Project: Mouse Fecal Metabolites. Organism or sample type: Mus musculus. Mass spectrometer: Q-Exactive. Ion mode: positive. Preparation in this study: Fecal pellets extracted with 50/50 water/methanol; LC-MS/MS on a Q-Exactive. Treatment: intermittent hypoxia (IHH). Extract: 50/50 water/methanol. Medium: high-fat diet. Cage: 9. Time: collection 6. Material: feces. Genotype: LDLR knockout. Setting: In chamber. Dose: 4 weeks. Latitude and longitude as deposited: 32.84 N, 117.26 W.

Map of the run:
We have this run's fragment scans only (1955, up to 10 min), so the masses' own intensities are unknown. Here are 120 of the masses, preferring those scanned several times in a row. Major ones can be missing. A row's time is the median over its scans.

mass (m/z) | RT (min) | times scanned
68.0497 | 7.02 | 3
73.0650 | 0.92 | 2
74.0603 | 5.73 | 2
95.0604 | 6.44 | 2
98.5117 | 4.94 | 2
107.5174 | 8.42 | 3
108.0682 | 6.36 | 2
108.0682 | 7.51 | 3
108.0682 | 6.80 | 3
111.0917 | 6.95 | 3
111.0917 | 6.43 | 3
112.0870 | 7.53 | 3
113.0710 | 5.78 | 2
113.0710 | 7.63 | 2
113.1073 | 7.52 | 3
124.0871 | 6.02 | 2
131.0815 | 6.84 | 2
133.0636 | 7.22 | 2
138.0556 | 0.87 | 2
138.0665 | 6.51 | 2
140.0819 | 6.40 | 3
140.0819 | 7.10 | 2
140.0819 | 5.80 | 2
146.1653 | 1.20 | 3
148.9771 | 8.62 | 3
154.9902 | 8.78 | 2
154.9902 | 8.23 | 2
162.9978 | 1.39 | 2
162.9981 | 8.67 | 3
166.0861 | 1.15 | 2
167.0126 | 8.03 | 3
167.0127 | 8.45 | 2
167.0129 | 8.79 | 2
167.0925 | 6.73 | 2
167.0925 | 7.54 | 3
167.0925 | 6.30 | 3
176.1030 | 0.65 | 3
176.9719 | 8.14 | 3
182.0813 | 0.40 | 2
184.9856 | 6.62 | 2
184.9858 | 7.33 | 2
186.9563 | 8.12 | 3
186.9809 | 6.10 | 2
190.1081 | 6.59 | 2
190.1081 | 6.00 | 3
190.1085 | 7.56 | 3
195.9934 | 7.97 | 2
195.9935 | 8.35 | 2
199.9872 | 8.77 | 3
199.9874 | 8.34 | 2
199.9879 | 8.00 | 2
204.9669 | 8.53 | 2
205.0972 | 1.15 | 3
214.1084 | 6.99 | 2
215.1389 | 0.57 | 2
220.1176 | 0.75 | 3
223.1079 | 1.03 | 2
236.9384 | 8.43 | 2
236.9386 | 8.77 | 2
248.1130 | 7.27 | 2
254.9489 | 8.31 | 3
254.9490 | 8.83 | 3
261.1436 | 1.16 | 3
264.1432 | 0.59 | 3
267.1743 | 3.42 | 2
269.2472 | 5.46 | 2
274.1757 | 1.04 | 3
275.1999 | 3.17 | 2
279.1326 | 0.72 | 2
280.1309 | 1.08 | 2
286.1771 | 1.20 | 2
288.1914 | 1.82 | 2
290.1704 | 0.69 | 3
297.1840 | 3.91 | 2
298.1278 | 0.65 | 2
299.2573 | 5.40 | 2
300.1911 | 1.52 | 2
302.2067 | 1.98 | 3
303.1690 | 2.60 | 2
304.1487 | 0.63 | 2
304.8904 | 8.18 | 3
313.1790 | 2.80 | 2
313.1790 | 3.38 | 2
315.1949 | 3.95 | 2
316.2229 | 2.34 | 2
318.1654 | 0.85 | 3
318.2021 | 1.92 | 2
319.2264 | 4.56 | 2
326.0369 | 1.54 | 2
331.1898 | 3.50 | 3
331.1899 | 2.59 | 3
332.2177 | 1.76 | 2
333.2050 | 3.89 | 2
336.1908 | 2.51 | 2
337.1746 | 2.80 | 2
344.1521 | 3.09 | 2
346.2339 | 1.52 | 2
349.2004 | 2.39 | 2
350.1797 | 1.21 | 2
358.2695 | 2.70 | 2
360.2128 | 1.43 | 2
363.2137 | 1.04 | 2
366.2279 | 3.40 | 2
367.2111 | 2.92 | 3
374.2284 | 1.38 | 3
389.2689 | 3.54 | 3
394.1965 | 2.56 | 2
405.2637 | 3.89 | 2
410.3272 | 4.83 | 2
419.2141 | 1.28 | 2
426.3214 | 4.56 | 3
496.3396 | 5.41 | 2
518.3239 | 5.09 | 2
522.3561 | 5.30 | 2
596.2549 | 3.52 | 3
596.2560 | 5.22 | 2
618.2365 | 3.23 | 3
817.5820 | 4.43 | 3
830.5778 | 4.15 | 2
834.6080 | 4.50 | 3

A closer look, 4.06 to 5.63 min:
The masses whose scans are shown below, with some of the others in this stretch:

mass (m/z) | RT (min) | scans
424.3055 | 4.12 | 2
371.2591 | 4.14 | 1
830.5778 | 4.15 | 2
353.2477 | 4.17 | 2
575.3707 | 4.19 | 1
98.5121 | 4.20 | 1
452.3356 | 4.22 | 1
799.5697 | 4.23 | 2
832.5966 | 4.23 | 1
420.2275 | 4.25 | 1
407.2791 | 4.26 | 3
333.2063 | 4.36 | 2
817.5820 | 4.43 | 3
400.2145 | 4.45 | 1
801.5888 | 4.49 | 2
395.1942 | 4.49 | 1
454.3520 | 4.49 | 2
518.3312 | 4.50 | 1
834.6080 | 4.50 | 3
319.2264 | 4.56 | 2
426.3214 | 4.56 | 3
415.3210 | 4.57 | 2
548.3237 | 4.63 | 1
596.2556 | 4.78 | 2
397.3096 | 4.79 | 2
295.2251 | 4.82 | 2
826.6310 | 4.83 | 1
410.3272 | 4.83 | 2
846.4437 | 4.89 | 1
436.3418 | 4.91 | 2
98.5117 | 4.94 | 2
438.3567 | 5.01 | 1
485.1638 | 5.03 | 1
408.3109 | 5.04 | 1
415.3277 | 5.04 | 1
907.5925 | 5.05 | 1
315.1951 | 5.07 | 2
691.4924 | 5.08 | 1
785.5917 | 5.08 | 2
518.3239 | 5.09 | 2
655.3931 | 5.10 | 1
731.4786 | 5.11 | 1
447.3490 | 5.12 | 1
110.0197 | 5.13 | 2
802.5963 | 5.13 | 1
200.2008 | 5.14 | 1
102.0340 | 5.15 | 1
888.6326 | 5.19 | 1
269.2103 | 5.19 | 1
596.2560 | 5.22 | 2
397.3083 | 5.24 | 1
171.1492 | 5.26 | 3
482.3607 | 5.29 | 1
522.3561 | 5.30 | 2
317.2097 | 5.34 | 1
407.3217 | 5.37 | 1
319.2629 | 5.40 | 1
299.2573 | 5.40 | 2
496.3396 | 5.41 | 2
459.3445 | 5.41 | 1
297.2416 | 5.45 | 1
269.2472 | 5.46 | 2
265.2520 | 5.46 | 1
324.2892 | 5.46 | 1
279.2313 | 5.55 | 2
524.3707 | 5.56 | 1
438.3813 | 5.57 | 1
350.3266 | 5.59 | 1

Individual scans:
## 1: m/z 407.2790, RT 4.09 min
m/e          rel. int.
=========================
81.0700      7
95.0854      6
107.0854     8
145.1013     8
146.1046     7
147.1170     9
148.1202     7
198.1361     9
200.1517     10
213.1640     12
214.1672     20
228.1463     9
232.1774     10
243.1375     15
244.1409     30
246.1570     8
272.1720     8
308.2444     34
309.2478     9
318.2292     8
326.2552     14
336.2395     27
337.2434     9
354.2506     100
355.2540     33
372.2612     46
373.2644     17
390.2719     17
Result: The ion is C24H39O5+. A better scan would help confirm this. Some main peaks are unassigned, so the spectrum may be mixed.

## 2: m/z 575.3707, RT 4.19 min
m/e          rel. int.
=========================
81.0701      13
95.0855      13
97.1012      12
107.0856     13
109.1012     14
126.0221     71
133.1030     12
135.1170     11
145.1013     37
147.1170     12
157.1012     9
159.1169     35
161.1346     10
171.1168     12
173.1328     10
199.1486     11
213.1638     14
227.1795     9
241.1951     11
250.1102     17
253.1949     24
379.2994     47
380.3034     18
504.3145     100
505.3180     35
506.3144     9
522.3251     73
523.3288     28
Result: [M+NH4]+ of C29H51NO7S; a weak lead is CC(CCCC(C)C1CCC2C3C(O)CC4CC(O)CCC4(C)C3CC(O)C12C)C(=O)NCCS(=O)(=O)O or something close to it. Estimated probability 0.52.
Peak assignments: 81.0701 C6H9+ | 95.0855 C7H11+ | 97.1012 C7H13+ | 107.0856 C8H11+ | 109.1012 C8H13+ | 126.0221 C2H8NO3S+ | 135.1170 C10H15+ | 145.1013 C11H13+ | 147.1170 C11H15+ | 157.1012 C12H13+ | 159.1169 C12H15+ | 171.1168 C13H15+ | 173.1328 C13H17+ | 199.1486 C15H19+ | 213.1638 C16H21+ | 227.1795 C17H23+ | 241.1951 C18H25+ | 250.1102 C10H20NO4S+ | 253.1949 C19H25+ | 504.3145 C29H46NO4S+ | 506.3144 C25H48NO7S+ | 522.3251 C29H48NO5S+
Structure candidates for C29H51NO7S [M+NH4]+, most likely first: CC(CCCC(C)C1CCC2C3C(O)CC4CC(O)CCC4(C)C3CC(O)C12C)C(=O)NCCS(=O)(=O)O 0.27 | CC(CCCC(C)C1CCC2C3C(O)CC4CC(O)CC(O)C4(C)C3CCC12C)C(=O)NCCS(=O)(=O)O 0.03 | something else 0.70

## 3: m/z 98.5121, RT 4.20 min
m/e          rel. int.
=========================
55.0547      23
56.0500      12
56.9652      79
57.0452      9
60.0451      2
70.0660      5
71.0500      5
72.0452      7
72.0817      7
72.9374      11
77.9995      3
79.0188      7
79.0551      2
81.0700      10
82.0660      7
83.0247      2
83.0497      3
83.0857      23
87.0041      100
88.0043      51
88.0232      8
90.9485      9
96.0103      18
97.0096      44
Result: Unknown.

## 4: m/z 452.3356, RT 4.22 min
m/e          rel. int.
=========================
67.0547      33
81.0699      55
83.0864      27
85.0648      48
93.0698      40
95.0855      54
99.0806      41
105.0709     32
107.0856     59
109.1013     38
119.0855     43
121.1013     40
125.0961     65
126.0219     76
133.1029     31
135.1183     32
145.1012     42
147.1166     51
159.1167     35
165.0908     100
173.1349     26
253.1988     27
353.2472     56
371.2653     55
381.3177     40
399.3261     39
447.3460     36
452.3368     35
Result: Tentative composition C26H46NO5+. Estimated probability 0.54.
Peak assignments: 67.0547 C5H7+ | 81.0699 C6H9+ | 83.0864 C6H11+ | 85.0648 C5H9O+ | 93.0698 C7H9+ | 95.0855 C7H11+ | 99.0806 C6H11O+ | 105.0709 C8H9+ | 107.0856 C8H11+ | 109.1013 C8H13+ | 119.0855 C9H11+ | 121.1013 C9H13+ | 125.0961 C8H13O+ | 145.1012 C11H13+ | 147.1166 C11H15+ | 159.1167 C12H15+ | 165.0908 C10H13O2+ | 353.2472 C24H33O2+ | 452.3368 C26H46NO5+ precursor

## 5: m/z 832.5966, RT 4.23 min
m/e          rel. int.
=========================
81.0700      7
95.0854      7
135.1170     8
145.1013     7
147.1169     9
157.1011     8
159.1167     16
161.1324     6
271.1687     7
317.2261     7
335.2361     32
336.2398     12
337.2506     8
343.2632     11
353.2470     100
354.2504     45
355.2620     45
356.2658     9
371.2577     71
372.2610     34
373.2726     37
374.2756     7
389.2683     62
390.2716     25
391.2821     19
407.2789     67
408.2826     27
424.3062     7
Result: By mass alone: 161.1324 C12H17+, 159.1167 C12H15+, 157.1011 C12H13+, 147.1169 C11H15+, 145.1013 C11H13+, 135.1170 C10H15+, 95.0854 C7H11+, 81.0700 C6H9+.

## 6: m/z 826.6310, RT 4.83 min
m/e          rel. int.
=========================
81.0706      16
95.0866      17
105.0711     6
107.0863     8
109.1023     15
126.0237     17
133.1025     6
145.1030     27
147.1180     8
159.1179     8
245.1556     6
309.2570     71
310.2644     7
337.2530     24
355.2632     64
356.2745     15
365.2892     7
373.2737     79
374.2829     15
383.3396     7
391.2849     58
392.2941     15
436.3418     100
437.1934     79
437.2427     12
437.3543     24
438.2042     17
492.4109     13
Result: By mass alone: 159.1179 C12H15+, 109.1023 C8H13+, 107.0863 C8H11+, 95.0866 C7H11+, 81.0706 C6H9+.

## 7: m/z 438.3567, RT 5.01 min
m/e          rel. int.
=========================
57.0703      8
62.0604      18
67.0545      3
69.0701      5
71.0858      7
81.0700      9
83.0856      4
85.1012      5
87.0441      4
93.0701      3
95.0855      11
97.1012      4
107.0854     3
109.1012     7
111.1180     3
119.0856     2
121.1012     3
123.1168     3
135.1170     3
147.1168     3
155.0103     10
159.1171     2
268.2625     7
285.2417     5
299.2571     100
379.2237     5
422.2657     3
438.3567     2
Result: Tentative composition C26H48NO4+. A better scan would help confirm this. Estimated probability 0.76.
Peak assignments: 57.0703 C4H9+ | 62.0604 C2H8NO+ | 69.0701 C5H9+ | 71.0858 C5H11+ | 81.0700 C6H9+ | 83.0856 C6H11+ | 85.1012 C6H13+ | 87.0441 C4H7O2+ | 95.0855 C7H11+ | 109.1012 C8H13+ | 268.2625 C17H34NO+ | 285.2417 C17H33O3+ | 299.2571 C18H35O3+ | 438.3567 C26H48NO4+ precursor

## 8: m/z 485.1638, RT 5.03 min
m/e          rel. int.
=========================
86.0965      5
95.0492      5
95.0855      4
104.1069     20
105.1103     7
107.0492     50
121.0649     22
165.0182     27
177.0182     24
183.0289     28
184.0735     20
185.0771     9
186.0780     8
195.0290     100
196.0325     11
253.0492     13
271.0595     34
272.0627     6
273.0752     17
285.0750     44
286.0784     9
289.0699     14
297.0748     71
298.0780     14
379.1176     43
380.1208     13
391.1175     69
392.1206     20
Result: By mass alone: 104.1069 C5H14NO+, 86.0965 C5H12N+. Often a marker: 104.1069 (choline); isomers are possible.

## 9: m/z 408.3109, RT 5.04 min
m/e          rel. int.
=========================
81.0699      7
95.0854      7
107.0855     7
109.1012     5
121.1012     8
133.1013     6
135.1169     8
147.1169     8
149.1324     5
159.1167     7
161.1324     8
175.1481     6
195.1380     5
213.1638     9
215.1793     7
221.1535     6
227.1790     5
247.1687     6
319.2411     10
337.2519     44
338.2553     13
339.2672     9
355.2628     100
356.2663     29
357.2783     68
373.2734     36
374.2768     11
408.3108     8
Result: [M+NH4]+ of C24H38O4; a weak lead is 7alpha-hydroxy-3-oxo-5beta-cholan-24-oate, CC(CCC(=O)O)C1CCC2C3C(O)CC4CC(=O)CCC4(C)C3CCC12C or something close to it. Estimated probability 0.69.
Peak assignments: 81.0699 C6H9+ | 95.0854 C7H11+ | 107.0855 C8H11+ | 109.1012 C8H13+ | 121.1012 C9H13+ | 133.1013 C10H13+ | 135.1169 C10H15+ | 147.1169 C11H15+ | 149.1324 C11H17+ | 159.1167 C12H15+ | 161.1324 C12H17+ | 175.1481 C13H19+ | 195.1380 C12H19O2+ | 213.1638 C16H21+ | 215.1793 C16H23+ | 221.1535 C14H21O2+ | 247.1687 C16H23O2+ | 319.2411 C24H31+ | 337.2519 C24H33O+ | 355.2628 C24H35O2+ | 373.2734 C24H37O3+ | 408.3108 C24H42NO4+ precursor
Structure candidates for C24H38O4 [M+NH4]+, most likely first: 7alpha-hydroxy-3-oxo-5beta-cholan-24-oate, CC(CCC(=O)O)C1CCC2C3C(O)CC4CC(=O)CCC4(C)C3CCC12C 0.42 | 12alpha-hydroxy-3-oxo-5beta-cholan-24-oate, CC(CCC(=O)O)C1CCC2C3CCC4CC(=O)CCC4(C)C3CC(O)C12C 0.24 | 3beta-Hydroxy-11-oxo-5beta-cholan-24-oic Acid, CC(CCC(=O)O)C1CCC2C3CCC4CC(O)CCC4(C)C3C(=O)CC12C 0.06 | CC(CCC(=O)O)C1CCC2C3CC(=O)C4CC(O)CCC4(C)C3CCC12C 0.05 | something else 0.23

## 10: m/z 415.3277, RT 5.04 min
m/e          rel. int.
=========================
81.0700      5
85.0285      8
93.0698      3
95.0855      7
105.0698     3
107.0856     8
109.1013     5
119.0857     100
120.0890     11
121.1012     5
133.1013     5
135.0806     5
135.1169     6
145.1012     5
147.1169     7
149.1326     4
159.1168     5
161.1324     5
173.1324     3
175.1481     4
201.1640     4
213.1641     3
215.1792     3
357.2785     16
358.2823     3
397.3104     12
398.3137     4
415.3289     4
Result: By mass alone: 161.1324 C12H17+, 159.1168 C12H15+, 147.1169 C11H15+, 135.1169 C10H15+, 121.1012 C9H13+, 119.0857 C9H11+, 109.1013 C8H13+, 107.0856 C8H11+, 95.0855 C7H11+, 85.0285 C4H5O2+, 81.0700 C6H9+.

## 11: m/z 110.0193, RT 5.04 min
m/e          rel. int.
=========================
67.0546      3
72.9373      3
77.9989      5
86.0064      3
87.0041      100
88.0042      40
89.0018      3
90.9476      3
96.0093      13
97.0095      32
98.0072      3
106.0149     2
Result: Reads as inorganic or metal-containing ion. A better scan would help confirm this. Estimated probability 0.89.

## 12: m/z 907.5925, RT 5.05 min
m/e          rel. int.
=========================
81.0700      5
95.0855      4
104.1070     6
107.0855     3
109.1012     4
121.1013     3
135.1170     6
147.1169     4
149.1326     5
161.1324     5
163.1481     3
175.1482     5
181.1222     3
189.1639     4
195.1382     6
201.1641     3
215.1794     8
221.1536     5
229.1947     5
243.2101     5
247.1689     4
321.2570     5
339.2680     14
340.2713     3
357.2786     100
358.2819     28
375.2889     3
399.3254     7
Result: By mass alone: 161.1324 C12H17+, 149.1326 C11H17+, 135.1170 C10H15+, 104.1070 C5H14NO+, 81.0700 C6H9+.

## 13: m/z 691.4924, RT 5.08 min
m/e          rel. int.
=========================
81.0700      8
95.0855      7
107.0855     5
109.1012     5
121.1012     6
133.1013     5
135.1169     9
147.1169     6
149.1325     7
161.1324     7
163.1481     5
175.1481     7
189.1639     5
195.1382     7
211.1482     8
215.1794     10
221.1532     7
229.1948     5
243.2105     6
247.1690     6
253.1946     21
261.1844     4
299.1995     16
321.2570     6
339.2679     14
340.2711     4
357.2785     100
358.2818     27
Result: By mass alone: 161.1324 C12H17+, 149.1325 C11H17+, 147.1169 C11H15+, 135.1169 C10H15+, 121.1012 C9H13+, 109.1012 C8H13+, 107.0855 C8H11+, 95.0855 C7H11+, 81.0700 C6H9+. Formula candidates: C44H67O6+, score 0.21.

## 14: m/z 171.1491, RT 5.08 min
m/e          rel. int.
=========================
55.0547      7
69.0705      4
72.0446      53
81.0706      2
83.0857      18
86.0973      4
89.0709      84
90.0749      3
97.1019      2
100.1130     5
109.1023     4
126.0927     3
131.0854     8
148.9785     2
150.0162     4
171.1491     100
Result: C9H19N2O+; most likely C9H18N2O as [M+H]+. No structure assigned. Estimated probability 0.89.
Peak assignments: 55.0547 C4H7+ | 69.0705 C5H9+ | 72.0446 C3H6NO+ | 83.0857 C6H11+ | 86.0973 C5H12N+ | 89.0709 C3H9N2O+ | 100.1130 C6H14N+ | 109.1023 C8H13+ | 171.1491 C9H19N2O+ precursor
Structure candidates for C9H18N2O [M+H]+, most likely first: 3-Cyclohexyl-1,1-dimethylurea, CN(C)C(=O)NC1CCCCC1 0.48 | something else 0.52

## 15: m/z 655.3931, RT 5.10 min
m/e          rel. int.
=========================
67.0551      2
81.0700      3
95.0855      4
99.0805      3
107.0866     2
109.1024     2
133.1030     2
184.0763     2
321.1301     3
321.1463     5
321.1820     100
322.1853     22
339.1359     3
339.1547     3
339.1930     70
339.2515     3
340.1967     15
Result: Tentative composition C40H56NaO6+. Estimated probability 0.75.
Peak assignments: 321.1463 C19H22NaO3+ | 321.1820 C20H26NaO2+ | 339.1930 C20H28NaO3+

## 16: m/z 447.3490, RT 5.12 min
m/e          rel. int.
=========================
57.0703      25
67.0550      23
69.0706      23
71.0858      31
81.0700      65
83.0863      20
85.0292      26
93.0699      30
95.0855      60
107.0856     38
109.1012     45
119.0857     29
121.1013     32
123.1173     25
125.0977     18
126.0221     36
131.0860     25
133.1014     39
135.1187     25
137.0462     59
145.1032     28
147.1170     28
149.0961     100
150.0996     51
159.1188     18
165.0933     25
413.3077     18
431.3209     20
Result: By mass alone: 147.1170 C11H15+, 133.1014 C10H13+, 131.0860 C10H11+, 123.1173 C9H15+, 121.1013 C9H13+, 119.0857 C9H11+, 109.1012 C8H13+, 107.0856 C8H11+, 95.0855 C7H11+, 93.0699 C7H9+, 85.0292 C4H5O2+, 83.0863 C6H11+, 81.0700 C6H9+, 71.0858 C5H11+, 69.0706 C5H9+, 67.0550 C5H7+, 57.0703 C4H9+.

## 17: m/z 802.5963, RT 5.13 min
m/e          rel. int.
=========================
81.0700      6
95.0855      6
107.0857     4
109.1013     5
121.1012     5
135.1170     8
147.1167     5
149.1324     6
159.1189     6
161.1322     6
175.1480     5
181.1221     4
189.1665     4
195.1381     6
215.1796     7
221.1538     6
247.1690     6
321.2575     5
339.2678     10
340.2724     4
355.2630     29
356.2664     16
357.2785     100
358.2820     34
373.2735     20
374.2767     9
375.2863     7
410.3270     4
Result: By mass alone: 161.1322 C12H17+, 149.1324 C11H17+, 147.1167 C11H15+, 135.1170 C10H15+, 95.0855 C7H11+, 81.0700 C6H9+.

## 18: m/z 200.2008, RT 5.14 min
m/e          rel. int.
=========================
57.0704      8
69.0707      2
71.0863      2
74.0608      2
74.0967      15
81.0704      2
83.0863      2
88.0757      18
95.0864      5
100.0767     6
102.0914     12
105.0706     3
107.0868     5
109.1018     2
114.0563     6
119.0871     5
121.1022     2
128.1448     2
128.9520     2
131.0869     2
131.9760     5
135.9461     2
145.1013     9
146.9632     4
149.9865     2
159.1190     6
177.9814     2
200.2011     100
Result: C12H26NO+; most likely C12H25NO as [M+H]+. No structure assigned. Estimated probability 0.90.
Peak assignments: 57.0704 C4H9+ | 69.0707 C5H9+ | 71.0863 C5H11+ | 74.0608 C3H8NO+ | 74.0967 C4H12N+ | 81.0704 C6H9+ | 83.0863 C6H11+ | 88.0757 C4H10NO+ | 95.0864 C7H11+ | 100.0767 C5H10NO+ | 102.0914 C5H12NO+ | 109.1018 C8H13+ | 200.2011 C12H26NO+ precursor
Structure candidates for C12H25NO [M+H]+, most likely first: Dodecanamide, CCCCCCCCCCCC(N)=O 0.38 | N,N-Dimethyldecanamide, CCCCCCCCCC(=O)N(C)C 0.06 | something else 0.56

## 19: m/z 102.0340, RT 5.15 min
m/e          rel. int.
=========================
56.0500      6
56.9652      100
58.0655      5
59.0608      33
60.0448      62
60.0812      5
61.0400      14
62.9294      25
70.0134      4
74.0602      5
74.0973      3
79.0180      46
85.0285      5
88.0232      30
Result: No confident match or formula.

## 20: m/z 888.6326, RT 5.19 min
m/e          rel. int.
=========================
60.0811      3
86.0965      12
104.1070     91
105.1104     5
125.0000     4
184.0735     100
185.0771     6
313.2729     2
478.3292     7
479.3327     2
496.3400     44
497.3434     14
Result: Tentative composition C48H91NO11P+. A better scan would help confirm this. Estimated probability 0.73.
Peak assignments: 86.0965 C5H12N+ | 104.1070 C5H14NO+ | 184.0735 C5H15NO4P+ | 496.3400 C24H51NO7P+

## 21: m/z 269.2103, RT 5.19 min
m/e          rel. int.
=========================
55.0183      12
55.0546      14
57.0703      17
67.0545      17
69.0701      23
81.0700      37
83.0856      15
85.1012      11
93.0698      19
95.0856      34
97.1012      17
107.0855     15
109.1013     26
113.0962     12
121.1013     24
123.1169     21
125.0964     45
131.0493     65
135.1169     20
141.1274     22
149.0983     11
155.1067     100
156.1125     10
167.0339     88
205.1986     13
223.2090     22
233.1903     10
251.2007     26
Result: Tentatively the lipid FA 16:2;O (C16H28O3, [M+H]+). Estimated probability 0.51.
Peak assignments: 55.0183 C3H3O+ | 55.0546 C4H7+ | 57.0703 C4H9+ | 67.0545 C5H7+ | 69.0701 C5H9+ | 81.0700 C6H9+ | 83.0856 C6H11+ | 85.1012 C6H13+ | 93.0698 C7H9+ | 95.0856 C7H11+ | 97.1012 C7H13+ | 107.0855 C8H11+ | 109.1013 C8H13+ | 113.0962 C7H13O+ | 121.1013 C9H13+ | 123.1169 C9H15+ | 125.0964 C8H13O+ | 135.1169 C10H15+ | 141.1274 C9H17O+ | 155.1067 C9H15O2+ | 233.1903 C16H25O+ | 251.2007 C16H27O2+

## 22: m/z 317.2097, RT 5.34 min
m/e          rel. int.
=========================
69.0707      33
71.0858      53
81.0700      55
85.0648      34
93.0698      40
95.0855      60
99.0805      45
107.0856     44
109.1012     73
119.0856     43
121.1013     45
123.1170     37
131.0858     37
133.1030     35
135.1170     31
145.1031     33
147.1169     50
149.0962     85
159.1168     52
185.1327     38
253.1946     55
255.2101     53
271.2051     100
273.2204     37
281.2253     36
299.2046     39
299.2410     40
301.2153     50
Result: Formula C20H28O3, ion [M+H]+. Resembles 7-ethenyl-1,4a,7-trimethyl-6-oxo-2,3,4,8,8a,9,10,10a-octahydrophenanthrene-1-carboxylic acid (C=CC1(C)CC2CCC3C(C)(C(=O)O)CCCC3(C)C2=CC1=O) but not peak for peak; possibly an isomer. Ambiguous: 9-hydroxy-1,4a-dimethyl-7-propan-2-yl-2,3,4,9,10,10a-hexahydrophenanthrene-1-carboxylic acid (CC(C)c1ccc2c(c1)C(O)CC1C(C)(C(=O)O)CCCC21C) fits too.
Peak assignments: 69.0707 C5H9+ | 81.0700 C6H9+ | 93.0698 C7H9+ | 95.0855 C7H11+ | 107.0856 C8H11+ | 109.1012 C8H13+ | 119.0856 C9H11+ | 121.1013 C9H13+ | 123.1170 C9H15+ | 131.0858 C10H11+ | 135.1170 C10H15+ | 147.1169 C11H15+ | 149.0962 C10H13O+ | 159.1168 C12H15+ | 253.1946 C19H25+ | 271.2051 C19H27O+

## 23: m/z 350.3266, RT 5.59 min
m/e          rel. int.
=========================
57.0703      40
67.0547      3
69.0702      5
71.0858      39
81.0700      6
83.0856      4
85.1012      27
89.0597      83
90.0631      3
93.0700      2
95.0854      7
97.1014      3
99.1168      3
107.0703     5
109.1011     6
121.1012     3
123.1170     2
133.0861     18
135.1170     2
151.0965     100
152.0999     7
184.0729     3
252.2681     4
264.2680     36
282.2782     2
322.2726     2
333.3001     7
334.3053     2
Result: The ion is C19H44NO4+. Estimated probability 1.00.
Peak assignments: 57.0703 C4H9+ | 69.0702 C5H9+ | 71.0858 C5H11+ | 81.0700 C6H9+ | 85.1012 C6H13+ | 95.0854 C7H11+ | 107.0703 C4H11O3+ | 109.1011 C8H13+ | 151.0965 C6H15O4+ | 264.2680 C18H34N+ | 333.3001 C19H41O4+

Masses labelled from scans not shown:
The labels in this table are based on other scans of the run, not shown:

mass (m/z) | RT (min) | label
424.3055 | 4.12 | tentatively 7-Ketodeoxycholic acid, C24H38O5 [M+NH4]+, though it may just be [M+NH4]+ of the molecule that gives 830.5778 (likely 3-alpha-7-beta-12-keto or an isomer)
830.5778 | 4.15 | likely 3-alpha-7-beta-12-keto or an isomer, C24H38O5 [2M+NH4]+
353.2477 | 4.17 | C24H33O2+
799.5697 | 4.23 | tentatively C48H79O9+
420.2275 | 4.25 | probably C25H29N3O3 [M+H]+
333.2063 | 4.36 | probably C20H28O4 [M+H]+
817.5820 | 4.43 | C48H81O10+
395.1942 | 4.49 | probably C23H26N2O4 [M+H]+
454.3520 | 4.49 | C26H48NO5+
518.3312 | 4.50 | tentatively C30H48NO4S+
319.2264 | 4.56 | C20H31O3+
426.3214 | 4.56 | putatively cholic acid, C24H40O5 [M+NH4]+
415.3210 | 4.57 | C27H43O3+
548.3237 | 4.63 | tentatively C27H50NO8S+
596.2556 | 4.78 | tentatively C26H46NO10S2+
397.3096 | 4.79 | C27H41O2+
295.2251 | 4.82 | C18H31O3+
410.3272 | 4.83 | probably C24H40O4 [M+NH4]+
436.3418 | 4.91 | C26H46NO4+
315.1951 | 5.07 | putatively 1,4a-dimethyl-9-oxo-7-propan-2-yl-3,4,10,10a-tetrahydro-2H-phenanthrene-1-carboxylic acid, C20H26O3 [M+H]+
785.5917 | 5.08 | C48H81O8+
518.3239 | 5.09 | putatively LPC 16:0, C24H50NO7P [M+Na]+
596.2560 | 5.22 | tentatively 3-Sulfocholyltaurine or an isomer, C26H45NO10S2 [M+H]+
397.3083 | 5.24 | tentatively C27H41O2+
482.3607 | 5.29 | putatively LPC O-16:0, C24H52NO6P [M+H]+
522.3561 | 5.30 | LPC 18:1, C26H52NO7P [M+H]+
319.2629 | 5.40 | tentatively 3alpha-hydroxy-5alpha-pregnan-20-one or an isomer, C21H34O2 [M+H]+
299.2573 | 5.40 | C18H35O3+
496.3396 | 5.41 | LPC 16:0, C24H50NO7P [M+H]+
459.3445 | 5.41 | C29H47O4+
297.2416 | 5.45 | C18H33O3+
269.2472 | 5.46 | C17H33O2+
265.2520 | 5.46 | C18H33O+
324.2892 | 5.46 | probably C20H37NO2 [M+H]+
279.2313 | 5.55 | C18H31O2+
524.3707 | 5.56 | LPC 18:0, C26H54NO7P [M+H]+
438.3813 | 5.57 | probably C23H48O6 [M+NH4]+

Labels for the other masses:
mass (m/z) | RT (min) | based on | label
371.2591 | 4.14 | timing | probably [M+H-2H2O]+ of the molecule that gives 830.5778 (likely 3-alpha-7-beta-12-keto or an isomer)
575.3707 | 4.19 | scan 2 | tentatively CC(CCCC(C)C1CCC2C3C(O)CC4CC(O)CCC4(C)C3CC(O)C12C)C(=O)NCCS(=O)(=O)O or an isomer, C29H51NO7S [M+NH4]+
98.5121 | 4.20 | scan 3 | unassigned
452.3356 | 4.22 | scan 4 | tentatively C26H46NO5+
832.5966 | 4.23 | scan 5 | unassigned
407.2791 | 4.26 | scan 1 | probably C24H39O5+ (the spectrum may be mixed)
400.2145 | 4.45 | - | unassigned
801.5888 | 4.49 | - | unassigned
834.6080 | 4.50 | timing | probably [2M+NH4]+ of the molecule that gives 426.3214 (putatively cholic acid)
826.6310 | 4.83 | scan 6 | unassigned
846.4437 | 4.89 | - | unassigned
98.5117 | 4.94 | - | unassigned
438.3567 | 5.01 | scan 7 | tentatively C26H48NO4+
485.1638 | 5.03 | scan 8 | unassigned
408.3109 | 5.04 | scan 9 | tentatively 7alpha-hydroxy-3-oxo-5beta-cholan-24-oate or an isomer, C24H38O4 [M+NH4]+
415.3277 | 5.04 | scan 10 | unassigned
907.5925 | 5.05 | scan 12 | unassigned
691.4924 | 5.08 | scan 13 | unassigned
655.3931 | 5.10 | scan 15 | tentatively C40H56NaO6+
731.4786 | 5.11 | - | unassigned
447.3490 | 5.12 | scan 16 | unassigned
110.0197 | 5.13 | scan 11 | probably an inorganic or metal-containing ion
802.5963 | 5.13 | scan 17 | unassigned
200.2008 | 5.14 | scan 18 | probably C12H25NO [M+H]+
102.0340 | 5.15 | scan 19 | unassigned
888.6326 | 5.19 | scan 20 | tentatively C48H91NO11P+
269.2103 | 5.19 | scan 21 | tentatively FA 16:2;O, C16H28O3 [M+H]+
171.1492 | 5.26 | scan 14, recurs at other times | probably C9H18N2O [M+H]+ (perhaps background, or a peak's tail)
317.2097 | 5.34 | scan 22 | tentatively 7-ethenyl-1,4a,7-trimethyl-6-oxo-2,3,4,8,8a,9,10,10a-octahydrophenanthrene-1-carboxylic acid or an isomer, C20H28O3 [M+H]+
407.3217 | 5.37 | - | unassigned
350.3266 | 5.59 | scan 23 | C19H44NO4+

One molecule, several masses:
- At 4.15 min, 2 masses probably come from one molecule, likely 3-alpha-7-beta-12-keto or an isomer (C24H38O5): 830.5778 [2M+NH4]+ and 371.2591 [M+H-2H2O]+.
- At 4.56 min, 2 masses probably come from one molecule, putatively cholic acid (C24H40O5): 426.3214 [M+NH4]+ and 834.6080 [2M+NH4]+.